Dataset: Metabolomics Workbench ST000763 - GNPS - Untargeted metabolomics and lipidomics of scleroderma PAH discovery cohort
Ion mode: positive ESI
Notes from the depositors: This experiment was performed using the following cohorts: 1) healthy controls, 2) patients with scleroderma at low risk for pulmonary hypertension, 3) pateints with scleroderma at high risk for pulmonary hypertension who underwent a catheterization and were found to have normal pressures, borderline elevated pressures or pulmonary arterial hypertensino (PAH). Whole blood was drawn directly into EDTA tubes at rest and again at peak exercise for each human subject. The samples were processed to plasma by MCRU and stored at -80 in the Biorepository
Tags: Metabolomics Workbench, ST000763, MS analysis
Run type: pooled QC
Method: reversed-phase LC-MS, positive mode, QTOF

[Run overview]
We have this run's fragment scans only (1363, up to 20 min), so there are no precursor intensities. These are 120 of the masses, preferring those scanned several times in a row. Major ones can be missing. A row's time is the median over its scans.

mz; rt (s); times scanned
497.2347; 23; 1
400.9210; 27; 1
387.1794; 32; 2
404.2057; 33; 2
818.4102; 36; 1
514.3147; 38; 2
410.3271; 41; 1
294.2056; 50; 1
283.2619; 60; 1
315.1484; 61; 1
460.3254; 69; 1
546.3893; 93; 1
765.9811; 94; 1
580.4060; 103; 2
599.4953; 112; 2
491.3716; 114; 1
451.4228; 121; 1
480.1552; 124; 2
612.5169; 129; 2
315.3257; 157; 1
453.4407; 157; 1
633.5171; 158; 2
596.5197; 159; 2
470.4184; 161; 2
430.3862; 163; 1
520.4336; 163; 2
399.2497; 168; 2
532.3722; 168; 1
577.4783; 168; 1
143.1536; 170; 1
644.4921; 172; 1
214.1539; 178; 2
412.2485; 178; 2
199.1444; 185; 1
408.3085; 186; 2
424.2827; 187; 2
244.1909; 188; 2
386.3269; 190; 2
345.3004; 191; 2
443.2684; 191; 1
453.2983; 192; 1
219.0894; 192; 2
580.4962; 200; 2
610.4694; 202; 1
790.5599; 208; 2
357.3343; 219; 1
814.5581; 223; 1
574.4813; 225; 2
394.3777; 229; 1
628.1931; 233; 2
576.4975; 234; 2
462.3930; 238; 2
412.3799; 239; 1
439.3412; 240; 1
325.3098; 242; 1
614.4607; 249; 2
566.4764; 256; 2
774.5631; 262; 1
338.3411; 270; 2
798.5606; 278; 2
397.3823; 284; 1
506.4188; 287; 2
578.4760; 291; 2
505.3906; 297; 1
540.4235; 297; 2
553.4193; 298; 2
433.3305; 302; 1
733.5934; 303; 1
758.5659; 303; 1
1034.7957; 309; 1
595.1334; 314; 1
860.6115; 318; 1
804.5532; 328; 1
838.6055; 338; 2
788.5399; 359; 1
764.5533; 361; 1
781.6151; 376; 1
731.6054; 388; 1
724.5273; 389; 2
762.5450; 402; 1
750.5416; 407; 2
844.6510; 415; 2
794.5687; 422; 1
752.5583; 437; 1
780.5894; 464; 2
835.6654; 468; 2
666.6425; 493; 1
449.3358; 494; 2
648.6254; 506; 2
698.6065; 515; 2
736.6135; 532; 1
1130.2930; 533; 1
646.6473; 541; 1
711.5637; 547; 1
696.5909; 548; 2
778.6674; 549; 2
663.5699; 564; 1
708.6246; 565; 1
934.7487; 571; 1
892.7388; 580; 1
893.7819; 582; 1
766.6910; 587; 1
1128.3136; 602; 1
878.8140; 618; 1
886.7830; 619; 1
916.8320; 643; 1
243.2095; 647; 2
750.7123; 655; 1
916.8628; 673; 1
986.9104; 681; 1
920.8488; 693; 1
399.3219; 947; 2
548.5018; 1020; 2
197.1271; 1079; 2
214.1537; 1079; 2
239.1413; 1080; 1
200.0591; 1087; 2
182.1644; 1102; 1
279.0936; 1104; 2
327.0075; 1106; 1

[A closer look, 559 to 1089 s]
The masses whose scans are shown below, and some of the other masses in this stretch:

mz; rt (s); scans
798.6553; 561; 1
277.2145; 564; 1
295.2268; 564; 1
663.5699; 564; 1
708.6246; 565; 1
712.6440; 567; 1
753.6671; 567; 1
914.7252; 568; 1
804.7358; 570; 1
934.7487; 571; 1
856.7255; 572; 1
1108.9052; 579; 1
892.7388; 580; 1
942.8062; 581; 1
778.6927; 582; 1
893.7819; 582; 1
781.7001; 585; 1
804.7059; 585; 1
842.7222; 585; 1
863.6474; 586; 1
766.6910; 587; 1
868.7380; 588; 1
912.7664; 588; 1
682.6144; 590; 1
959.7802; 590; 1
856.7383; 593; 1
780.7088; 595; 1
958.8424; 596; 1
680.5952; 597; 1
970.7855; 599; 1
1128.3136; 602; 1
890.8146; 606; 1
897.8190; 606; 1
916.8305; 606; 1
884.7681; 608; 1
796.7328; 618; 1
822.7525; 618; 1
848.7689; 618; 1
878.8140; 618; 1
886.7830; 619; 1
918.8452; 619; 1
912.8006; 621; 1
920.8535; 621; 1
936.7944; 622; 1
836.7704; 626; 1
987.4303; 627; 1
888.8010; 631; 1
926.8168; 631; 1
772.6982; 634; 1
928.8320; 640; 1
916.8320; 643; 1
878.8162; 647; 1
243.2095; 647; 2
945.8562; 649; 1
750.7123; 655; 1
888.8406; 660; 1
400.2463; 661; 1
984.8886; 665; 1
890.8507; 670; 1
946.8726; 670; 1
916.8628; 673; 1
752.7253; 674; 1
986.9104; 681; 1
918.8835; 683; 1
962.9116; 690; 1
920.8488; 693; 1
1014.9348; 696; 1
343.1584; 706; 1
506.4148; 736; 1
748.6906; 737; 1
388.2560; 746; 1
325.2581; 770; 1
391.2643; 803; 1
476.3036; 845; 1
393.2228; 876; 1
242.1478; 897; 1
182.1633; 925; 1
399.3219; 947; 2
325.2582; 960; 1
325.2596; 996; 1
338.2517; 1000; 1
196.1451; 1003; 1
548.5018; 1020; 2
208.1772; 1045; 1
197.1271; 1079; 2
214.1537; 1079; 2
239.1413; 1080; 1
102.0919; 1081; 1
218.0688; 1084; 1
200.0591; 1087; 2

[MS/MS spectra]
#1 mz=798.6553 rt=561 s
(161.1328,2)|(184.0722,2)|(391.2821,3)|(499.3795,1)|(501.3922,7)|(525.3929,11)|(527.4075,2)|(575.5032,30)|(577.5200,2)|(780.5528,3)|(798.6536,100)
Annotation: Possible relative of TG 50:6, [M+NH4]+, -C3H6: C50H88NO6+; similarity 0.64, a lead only. By mass alone: 161.1328 C12H17+.

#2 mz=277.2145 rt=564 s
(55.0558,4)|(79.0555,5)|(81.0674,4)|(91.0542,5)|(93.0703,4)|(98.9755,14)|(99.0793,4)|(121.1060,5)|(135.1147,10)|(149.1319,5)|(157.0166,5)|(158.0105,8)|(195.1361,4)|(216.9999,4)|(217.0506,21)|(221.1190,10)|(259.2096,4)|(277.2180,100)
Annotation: Best ion formula, uncertain: C18H29O2+. Another ion of the same compound would help confirm this.

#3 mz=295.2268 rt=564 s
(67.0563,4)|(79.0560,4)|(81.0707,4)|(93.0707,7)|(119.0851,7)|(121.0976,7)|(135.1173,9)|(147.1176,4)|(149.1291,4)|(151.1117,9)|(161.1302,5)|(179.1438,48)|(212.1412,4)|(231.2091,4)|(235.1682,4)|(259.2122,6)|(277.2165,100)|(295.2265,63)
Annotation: Ion formula C18H31O3+; adduct and structure open.
Peak formulas, by exact mass:
- 81.0707 = C6H9+
- 93.0707 = C7H9+
- 119.0851 = C9H11+
- 135.1173 = C10H15+
- 147.1176 = C11H15+
- 151.1117 = C10H15O+
- 179.1438 = C12H19O+
- 277.2165 = C18H29O2+
- 295.2265 = precursor

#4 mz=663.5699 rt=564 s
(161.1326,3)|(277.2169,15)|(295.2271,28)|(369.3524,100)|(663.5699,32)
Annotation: C45H75O3+; most likely C45H74O3 as [M+H]+. No structure assigned.
Peak formulas, by exact mass:
- 277.2169 = C18H29O2+
- 295.2271 = C18H31O3+
- 369.3524 = C27H45+
- 663.5699 = precursor
Chance of each structure for C45H74O3 [M+H]+:
- CCCCCc1oc(CCCCCCC(=O)OC2CCC3(C)C(=CCC4C3CCC3(C)C(C(C)CCCC(C)C)CCC43)C2)c(C)c1C (0.14)
- none of these (0.86)

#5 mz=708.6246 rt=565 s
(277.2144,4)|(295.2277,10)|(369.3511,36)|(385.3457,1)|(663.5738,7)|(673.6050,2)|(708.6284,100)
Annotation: Tentatively CCCCCc1oc(CCCCCCCCC(=O)OC2CCC3(C)C(=CCC4C3CCC3(C)C(C(C)CCCC(C)C)CCC43)C2)c(C)c1C or a related isomer (C47H78O3, [M+NH4]+).
Peak formulas, by exact mass:
- 295.2277 = C18H31O3+
- 369.3511 = C27H45+
- 663.5738 = C45H75O3+
- 708.6284 = precursor
Chance of each structure for C47H78O3 [M+NH4]+:
- CCCCCc1oc(CCCCCCCCC(=O)OC2CCC3(C)C(=CCC4C3CCC3(C)C(C(C)CCCC(C)C)CCC43)C2)c(C)c1C (0.07)
- CCCCCCc1cc(C)c(CCCCCCCCC(=O)OC2CCC3(C)C(=CCC4C3CCC3(C)C(C(C)CCCC(C)C)CCC43)C2)o1 (0.06)
- CCCc1oc(CCCCCCCCCCC(=O)OC2CCC3(C)C(=CCC4C3CCC3(C)C(C(C)CCCC(C)C)CCC43)C2)c(C)c1C (0.04)
- none of these (0.83)

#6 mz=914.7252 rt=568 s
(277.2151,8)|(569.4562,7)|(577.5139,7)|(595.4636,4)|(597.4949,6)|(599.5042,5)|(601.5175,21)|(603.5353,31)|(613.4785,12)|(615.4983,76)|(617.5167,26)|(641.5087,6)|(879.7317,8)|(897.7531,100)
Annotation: Ion formula C59H96NO6+; adduct and structure open. This scan alone may not settle the call.
Peak formulas, by exact mass:
- 277.2151 = C18H29O2+
- 569.4562 = C37H61O4+
- 599.5042 = C39H67O4+
- 601.5175 = C39H69O4+
- 603.5353 = C39H71O4+
- 615.4983 = C39H67O5+
- 617.5167 = C39H69O5+

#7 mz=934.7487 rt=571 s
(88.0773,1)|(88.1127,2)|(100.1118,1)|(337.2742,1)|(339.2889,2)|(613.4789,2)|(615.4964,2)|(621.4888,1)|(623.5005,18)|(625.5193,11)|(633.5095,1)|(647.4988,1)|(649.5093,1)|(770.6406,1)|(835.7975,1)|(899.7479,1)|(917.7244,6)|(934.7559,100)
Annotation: C59H100NO7+; most likely C59H96O7 as [M+NH4]+. No structure assigned. Class: Glycerolipids.
Peak formulas, by exact mass:
- 337.2742 = C21H37O3+
- 339.2889 = C21H39O3+
- 615.4964 = C39H67O5+
- 621.4888 = C41H65O4+
- 623.5005 = C41H67O4+
- 625.5193 = C41H69O4+
- 633.5095 = C39H69O6+
- 917.7244 = C59H97O7+
- 934.7559 = precursor

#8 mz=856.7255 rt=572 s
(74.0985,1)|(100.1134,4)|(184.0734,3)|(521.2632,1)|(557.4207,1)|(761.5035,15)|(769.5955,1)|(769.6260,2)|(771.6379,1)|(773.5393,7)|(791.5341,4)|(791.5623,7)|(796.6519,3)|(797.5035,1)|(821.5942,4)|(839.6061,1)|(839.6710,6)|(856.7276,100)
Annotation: Best ion formula, uncertain: C54H96NO6+. What was isolated is the M+2 isotope of that ion.

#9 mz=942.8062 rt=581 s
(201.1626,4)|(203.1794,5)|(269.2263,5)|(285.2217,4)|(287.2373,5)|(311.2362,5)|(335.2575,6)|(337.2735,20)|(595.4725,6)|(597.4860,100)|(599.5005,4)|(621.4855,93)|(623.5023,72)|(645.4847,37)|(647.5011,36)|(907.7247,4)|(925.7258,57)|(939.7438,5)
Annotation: Ion formula C57H109NNaO7+; adduct and structure open. Another ion of the same compound would help confirm this.

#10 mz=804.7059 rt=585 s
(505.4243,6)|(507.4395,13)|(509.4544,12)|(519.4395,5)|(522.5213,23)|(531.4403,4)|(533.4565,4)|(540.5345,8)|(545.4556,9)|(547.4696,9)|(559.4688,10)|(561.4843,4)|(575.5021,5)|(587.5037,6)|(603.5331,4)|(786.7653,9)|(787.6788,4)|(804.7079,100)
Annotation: Ion formula C50H94NO6+; adduct and structure open.
Peak formulas, by exact mass:
- 505.4243 = C32H57O4+
- 507.4395 = C32H59O4+
- 509.4544 = C32H61O4+
- 519.4395 = C33H59O4+
- 531.4403 = C34H59O4+
- 533.4565 = C34H61O4+
- 540.5345 = C34H70NO3+
- 545.4556 = C35H61O4+
- 547.4696 = C35H63O4+
- 575.5021 = C37H67O4+
- 587.5037 = C38H67O4+
- 603.5331 = C39H71O4+
- 787.6788 = C50H91O6+
- 804.7079 = precursor

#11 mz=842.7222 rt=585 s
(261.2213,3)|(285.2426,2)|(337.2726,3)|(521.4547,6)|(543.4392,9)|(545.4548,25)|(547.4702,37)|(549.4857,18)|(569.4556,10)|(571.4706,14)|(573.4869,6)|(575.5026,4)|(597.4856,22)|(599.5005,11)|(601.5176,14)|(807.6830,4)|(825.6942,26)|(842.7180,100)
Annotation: Lipid: TG 50:5 (C53H92O6, [M+NH4]+).
Peak formulas, by exact mass:
- 261.2213 = C18H29O+
- 285.2426 = C17H33O3+
- 337.2726 = C21H37O3+
- 521.4547 = C33H61O4+
- 543.4392 = C35H59O4+
- 545.4548 = C35H61O4+
- 547.4702 = C35H63O4+
- 549.4857 = C35H65O4+
- 569.4556 = C37H61O4+
- 571.4706 = C37H63O4+
- 573.4869 = C37H65O4+
- 575.5026 = C37H67O4+
- 597.4856 = C39H65O4+
- 599.5005 = C39H67O4+
- 601.5176 = C39H69O4+
- 807.6830 = C53H91O5+
- 825.6942 = C53H93O6+
- 842.7180 = precursor

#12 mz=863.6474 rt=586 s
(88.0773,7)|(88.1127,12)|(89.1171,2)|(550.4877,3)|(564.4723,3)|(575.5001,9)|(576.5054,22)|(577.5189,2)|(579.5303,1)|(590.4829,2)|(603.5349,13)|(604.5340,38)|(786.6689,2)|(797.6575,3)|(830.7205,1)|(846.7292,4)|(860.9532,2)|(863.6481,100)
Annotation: Elutes with scan 11, and the two masses fit one molecule, C53H92O6, as [M+NH4]+ there and [M+K]+ here. That would make the ion C53H92KO6+.
Peak formulas, by exact mass:
- 575.5001 = C37H67O4+
- 576.5054 = C39H69K+•
- 577.5189 = C37H69O4+
- 603.5349 = C39H71O4+
- 604.5340 = C41H73K+•
- 863.6481 = precursor

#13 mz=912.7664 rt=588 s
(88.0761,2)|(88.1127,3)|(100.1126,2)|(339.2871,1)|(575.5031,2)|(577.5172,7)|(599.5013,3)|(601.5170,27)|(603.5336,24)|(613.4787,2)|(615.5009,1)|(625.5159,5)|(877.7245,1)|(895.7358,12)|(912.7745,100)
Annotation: By mass alone: 100.1126 C6H14N+, 88.1127 C5H14N+, 88.0761 C4H10NO+.

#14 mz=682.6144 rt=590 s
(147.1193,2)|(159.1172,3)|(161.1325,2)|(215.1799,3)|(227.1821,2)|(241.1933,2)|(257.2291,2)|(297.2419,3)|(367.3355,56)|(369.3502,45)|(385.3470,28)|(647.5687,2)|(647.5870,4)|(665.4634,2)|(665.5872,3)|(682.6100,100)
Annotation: Lipid CE 18:2;O (C45H76O3, [M+NH4]+); chains and positions are not fixed.
Peak formulas, by exact mass:
- 159.1172 = C12H15+
- 215.1799 = C16H23+
- 297.2419 = C18H33O3+
- 367.3355 = C27H43+
- 369.3502 = C27H45+
- 385.3470 = C27H45O+
- 665.5872 = C45H77O3+
- 682.6100 = precursor

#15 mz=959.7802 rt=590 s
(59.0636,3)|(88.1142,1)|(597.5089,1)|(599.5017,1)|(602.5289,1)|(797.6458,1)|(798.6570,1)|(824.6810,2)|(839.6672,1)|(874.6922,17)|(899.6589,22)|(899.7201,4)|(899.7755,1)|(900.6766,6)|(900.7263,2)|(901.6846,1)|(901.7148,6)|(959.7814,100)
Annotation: Best ion formula, uncertain: C61H103N2O6+. Another ion of the same compound would help confirm this.

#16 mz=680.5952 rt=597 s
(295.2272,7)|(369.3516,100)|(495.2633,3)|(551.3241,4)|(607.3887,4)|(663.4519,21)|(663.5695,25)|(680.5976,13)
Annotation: C45H78NO3+; most likely C45H74O3 as [M+NH4]+. No structure assigned. Class: Steroids and steroid derivatives.
Peak formulas, by exact mass:
- 295.2272 = C18H31O3+
- 369.3516 = C27H45+
- 663.5695 = C45H75O3+
- 680.5976 = precursor

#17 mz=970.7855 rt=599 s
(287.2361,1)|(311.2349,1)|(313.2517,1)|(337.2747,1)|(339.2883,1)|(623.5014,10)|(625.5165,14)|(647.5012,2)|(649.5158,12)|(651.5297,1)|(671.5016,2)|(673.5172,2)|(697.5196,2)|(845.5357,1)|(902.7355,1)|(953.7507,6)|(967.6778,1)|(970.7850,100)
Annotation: Ion formula C63H104NO6+; adduct and structure open.
Peak formulas, by exact mass:
- 287.2361 = C20H31O+
- 313.2517 = C22H33O+
- 337.2747 = C21H37O3+
- 339.2883 = C21H39O3+
- 623.5014 = C41H67O4+
- 625.5165 = C41H69O4+
- 647.5012 = C43H67O4+
- 649.5158 = C43H69O4+
- 671.5016 = C45H67O4+
- 673.5172 = C45H69O4+
- 697.5196 = C47H69O4+
- 902.7355 = C62H96NO3+
- 970.7850 = precursor

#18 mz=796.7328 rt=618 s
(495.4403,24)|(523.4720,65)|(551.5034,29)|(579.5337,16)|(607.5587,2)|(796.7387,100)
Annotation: C49H98NO6+; most likely C49H94O6 as [M+NH4]+. No structure assigned. Class: Glycerolipids.
Peak formulas, by exact mass:
- 495.4403 = C31H59O4+
- 523.4720 = C33H63O4+
- 551.5034 = C35H67O4+
- 579.5337 = C37H71O4+
- 796.7387 = precursor

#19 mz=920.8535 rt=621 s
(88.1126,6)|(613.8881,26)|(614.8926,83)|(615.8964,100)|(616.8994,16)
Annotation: Best ion formula, uncertain: C58H112NO6+. What was isolated is the M+2 isotope of that ion.

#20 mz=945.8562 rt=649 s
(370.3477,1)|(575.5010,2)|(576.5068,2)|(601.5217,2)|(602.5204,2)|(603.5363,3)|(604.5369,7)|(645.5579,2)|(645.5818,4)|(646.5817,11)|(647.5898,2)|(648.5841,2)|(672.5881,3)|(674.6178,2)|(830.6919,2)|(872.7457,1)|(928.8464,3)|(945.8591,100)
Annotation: Ion formula C59H113N2O6+; adduct and structure open. Another ion of the same compound would help confirm this.
Peak formulas, by exact mass:
- 370.3477 = C26H44N+
- 601.5217 = C39H69O4+
- 603.5363 = C39H71O4+
- 645.5579 = C40H73N2O4+
- 646.5817 = C41H76NO4+
- 647.5898 = C37H79N2O6+
- 945.8591 = precursor

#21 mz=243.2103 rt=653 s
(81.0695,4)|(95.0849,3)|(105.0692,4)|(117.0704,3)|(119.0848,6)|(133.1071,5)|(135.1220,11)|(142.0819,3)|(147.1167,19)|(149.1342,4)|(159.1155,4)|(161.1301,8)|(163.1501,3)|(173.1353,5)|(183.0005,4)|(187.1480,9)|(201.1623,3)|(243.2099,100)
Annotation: Best ion formula, uncertain: C18H27+.

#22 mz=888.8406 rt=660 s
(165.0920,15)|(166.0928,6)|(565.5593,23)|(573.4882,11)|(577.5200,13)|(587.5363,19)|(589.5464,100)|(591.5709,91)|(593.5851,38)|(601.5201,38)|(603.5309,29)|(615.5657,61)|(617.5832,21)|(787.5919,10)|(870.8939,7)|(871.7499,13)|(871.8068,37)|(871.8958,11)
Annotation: Ion formula C57H110NO5+; adduct and structure open.
Peak formulas, by exact mass:
- 165.0920 = C10H13O2+
- 565.5593 = C37H73O3+
- 577.5200 = C37H69O4+
- 589.5464 = C38H71NO3+•
- 591.5709 = C39H75O3+
- 593.5851 = C39H77O3+
- 871.8068 = C57H107O5+

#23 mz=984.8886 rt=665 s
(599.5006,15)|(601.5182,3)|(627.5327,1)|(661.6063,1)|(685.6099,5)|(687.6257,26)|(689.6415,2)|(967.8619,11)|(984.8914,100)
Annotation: Ion formula C63H118NO6+; adduct and structure open.
Peak formulas, by exact mass:
- 599.5006 = C39H67O4+
- 601.5182 = C39H69O4+
- 685.6099 = C45H81O4+
- 687.6257 = C45H83O4+
- 689.6415 = C45H85O4+
- 984.8914 = precursor

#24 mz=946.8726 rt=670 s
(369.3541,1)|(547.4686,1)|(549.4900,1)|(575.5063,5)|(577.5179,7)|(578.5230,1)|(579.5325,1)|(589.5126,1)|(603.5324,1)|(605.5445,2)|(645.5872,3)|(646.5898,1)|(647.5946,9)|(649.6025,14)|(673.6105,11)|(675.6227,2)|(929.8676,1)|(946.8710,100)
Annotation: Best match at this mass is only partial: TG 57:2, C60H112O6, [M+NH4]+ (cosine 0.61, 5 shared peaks).

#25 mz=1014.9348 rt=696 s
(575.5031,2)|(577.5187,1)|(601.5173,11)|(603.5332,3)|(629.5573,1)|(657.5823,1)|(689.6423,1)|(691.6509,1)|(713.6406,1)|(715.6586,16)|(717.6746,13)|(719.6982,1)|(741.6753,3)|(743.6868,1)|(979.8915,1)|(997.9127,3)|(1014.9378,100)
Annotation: Best ion formula, uncertain: C65H124NO6+.
Peak formulas, by exact mass:
- 575.5031 = C37H67O4+
- 577.5187 = C37H69O4+
- 601.5173 = C39H69O4+
- 603.5332 = C39H71O4+
- 689.6423 = C45H85O4+
- 713.6406 = C47H85O4+
- 715.6586 = C47H87O4+
- 717.6746 = C47H89O4+
- 741.6753 = C49H89O4+
- 997.9127 = C65H121O6+
- 1014.9378 = precursor

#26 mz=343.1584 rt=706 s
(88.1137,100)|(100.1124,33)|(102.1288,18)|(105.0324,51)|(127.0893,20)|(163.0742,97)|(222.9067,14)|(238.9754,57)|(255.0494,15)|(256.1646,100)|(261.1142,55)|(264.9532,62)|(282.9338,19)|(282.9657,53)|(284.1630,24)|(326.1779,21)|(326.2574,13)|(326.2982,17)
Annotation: By mass alone: 102.1288 C6H16N+, 100.1124 C6H14N+.

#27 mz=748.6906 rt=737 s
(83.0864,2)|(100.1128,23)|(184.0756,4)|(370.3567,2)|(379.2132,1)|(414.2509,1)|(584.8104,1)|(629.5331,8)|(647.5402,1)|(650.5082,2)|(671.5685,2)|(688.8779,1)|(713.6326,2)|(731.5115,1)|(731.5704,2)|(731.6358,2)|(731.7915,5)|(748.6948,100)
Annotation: By mass alone: 100.1128 C6H14N+, 83.0864 C6H11+.

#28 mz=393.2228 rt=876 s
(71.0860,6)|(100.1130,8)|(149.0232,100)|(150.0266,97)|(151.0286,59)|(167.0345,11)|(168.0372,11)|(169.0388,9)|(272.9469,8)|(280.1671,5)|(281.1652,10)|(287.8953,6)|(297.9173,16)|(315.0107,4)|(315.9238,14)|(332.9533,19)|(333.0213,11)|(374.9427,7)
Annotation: By mass alone: 100.1130 C6H14N+, 71.0860 C5H11+.

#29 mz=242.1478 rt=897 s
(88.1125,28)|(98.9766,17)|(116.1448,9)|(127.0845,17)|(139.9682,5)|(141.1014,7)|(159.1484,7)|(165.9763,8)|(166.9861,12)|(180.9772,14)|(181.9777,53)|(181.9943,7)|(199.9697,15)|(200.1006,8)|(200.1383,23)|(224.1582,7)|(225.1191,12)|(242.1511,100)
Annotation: Precursor loses C2H2O to 200.1383, C3H6 to 200.1006. By mass alone: 88.1125 C5H14N+.

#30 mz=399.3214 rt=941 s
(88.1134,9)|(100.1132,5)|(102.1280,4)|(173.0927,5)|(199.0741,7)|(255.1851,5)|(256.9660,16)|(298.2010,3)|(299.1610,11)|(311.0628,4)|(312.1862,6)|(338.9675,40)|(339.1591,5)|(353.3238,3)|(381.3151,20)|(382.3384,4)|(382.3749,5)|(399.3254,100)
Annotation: By mass alone: 102.1280 C6H16N+, 100.1132 C6H14N+.

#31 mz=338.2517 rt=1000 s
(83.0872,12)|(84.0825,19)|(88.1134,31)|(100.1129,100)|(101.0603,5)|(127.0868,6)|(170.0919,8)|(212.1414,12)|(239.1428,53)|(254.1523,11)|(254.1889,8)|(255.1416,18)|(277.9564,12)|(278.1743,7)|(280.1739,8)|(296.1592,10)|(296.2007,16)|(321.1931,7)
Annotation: By mass alone: 101.0603 C5H9O2+, 100.1129 C6H14N+.

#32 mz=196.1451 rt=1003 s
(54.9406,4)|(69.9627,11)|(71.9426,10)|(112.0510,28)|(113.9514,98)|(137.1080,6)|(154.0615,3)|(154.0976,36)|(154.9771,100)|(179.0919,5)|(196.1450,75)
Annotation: Precursor loses C3H6 to 154.0976. By mass alone: 137.1080 C8H13N2+.

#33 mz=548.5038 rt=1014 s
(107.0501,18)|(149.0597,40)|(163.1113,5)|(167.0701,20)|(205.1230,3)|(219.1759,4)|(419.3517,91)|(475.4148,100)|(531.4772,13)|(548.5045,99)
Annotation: [M+NH4]+ of C35H62O3; probably Irganox 1076, CCCCCCCCCCCCCCCCCCOC(=O)CCc1cc(C(C)(C)C)c(O)c(C(C)(C)C)c1 or a near isomer.
Peak formulas, by exact mass:
- 107.0501 = C7H7O+
- 149.0597 = C9H9O2+
- 163.1113 = C11H15O+
- 167.0701 = C9H11O3+
- 219.1759 = C15H23O+
- 419.3517 = C27H47O3+
- 475.4148 = C31H55O3+
- 531.4772 = C35H63O3+
- 548.5045 = precursor
Chance of each structure for C35H62O3 [M+NH4]+:
- Irganox 1076, CCCCCCCCCCCCCCCCCCOC(=O)CCc1cc(C(C)(C)C)c(O)c(C(C)(C)C)c1 (0.43)
- octadecyl 3-(2,3-ditert-butyl-4-hydroxyphenyl)propanoate, CCCCCCCCCCCCCCCCCCOC(=O)CCc1ccc(O)c(C(C)(C)C)c1C(C)(C)C (0.03)
- none of these (0.54)

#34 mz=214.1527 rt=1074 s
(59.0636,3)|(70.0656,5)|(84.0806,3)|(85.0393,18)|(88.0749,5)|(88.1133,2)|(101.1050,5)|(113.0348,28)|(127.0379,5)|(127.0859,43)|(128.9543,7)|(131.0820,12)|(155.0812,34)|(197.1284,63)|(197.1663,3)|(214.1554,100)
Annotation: By mass alone: 88.0749 C4H10NO+, 85.0393 C3H5N2O+.

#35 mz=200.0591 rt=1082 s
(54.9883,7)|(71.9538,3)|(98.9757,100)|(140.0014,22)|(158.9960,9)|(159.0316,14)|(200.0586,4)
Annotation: Probably not a sample metabolite as such: calcium adduct ion, CaC7H14NO3+.

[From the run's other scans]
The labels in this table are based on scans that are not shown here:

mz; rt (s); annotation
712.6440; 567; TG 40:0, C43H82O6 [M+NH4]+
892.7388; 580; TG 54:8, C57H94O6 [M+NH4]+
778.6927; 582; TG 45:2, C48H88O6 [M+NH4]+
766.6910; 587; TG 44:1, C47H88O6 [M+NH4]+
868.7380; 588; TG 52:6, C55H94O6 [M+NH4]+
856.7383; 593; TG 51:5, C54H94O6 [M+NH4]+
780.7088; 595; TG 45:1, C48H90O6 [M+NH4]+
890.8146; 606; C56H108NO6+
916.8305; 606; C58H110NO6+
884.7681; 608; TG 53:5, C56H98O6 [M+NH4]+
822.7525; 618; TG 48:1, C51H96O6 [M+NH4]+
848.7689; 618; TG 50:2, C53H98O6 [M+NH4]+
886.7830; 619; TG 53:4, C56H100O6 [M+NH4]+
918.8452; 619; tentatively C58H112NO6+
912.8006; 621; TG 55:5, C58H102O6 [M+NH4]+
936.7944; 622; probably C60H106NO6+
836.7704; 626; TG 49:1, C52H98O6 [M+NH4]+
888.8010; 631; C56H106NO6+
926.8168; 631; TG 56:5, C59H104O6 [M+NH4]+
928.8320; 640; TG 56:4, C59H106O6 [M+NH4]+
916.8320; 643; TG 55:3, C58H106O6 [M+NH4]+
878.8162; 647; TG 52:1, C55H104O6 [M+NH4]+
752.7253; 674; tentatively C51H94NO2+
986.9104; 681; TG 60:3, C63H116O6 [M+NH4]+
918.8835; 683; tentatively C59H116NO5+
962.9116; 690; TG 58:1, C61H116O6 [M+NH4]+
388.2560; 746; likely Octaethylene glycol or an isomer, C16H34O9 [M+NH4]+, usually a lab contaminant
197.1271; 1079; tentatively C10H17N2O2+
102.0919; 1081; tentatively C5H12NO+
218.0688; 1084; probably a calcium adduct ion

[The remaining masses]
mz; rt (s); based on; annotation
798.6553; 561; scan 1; unlabelled
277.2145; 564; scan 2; tentatively C18H29O2+
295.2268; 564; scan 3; C18H31O3+
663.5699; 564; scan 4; probably C45H74O3 [M+H]+
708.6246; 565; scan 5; tentatively CCCCCc1oc(CCCCCCCCC(=O)OC2CCC3(C)C(=CCC4C3CCC3(C)C(C(C)CCCC(C)C)CCC43)C2)c(C)c1C or an isomer, C47H78O3 [M+NH4]+
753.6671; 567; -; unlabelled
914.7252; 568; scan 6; probably C59H96NO6+
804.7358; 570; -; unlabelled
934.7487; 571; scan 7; probably C59H96O7 [M+NH4]+
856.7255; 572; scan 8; perhaps an isotope peak of C54H96NO6+
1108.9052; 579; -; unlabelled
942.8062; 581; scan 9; probably C57H109NNaO7+
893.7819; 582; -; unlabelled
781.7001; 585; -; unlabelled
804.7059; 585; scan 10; C50H94NO6+
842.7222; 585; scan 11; TG 50:5, C53H92O6 [M+NH4]+
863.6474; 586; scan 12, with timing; probably [M+K]+ of the molecule that gives 842.7222 (TG 50:5)
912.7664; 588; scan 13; unlabelled
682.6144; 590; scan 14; CE 18:2;O, C45H76O3 [M+NH4]+
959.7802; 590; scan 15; tentatively C61H103N2O6+
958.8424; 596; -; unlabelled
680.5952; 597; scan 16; probably C45H74O3 [M+NH4]+
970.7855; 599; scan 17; C63H104NO6+
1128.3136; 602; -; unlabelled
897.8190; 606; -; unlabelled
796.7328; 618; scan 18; probably C49H94O6 [M+NH4]+
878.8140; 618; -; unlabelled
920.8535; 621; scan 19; perhaps an isotope peak of C58H112NO6+
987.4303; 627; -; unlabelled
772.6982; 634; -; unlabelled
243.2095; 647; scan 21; tentatively C18H27+
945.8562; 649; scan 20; probably C59H113N2O6+
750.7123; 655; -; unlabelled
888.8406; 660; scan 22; C57H110NO5+
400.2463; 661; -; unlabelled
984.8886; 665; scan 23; C63H118NO6+
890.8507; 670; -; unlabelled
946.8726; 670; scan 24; unlabelled
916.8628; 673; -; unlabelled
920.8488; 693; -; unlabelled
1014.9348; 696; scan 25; tentatively C65H124NO6+
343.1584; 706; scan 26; unlabelled
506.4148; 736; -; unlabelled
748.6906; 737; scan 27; unlabelled
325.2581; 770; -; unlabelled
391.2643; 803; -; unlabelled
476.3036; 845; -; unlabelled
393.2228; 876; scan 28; unlabelled
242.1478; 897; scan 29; unlabelled
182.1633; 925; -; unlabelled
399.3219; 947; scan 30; unlabelled
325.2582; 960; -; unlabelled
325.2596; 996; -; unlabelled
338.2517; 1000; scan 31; unlabelled
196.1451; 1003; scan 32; unlabelled
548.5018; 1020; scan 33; likely Irganox 1076 or an isomer, C35H62O3 [M+NH4]+, usually a lab contaminant
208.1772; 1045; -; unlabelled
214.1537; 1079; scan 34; unlabelled
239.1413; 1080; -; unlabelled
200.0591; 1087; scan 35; probably a calcium adduct ion

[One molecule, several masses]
- At 585 s, 2 masses probably come from one molecule, TG 50:5 (C53H92O6): 842.7222 [M+NH4]+ and 863.6474 [M+K]+.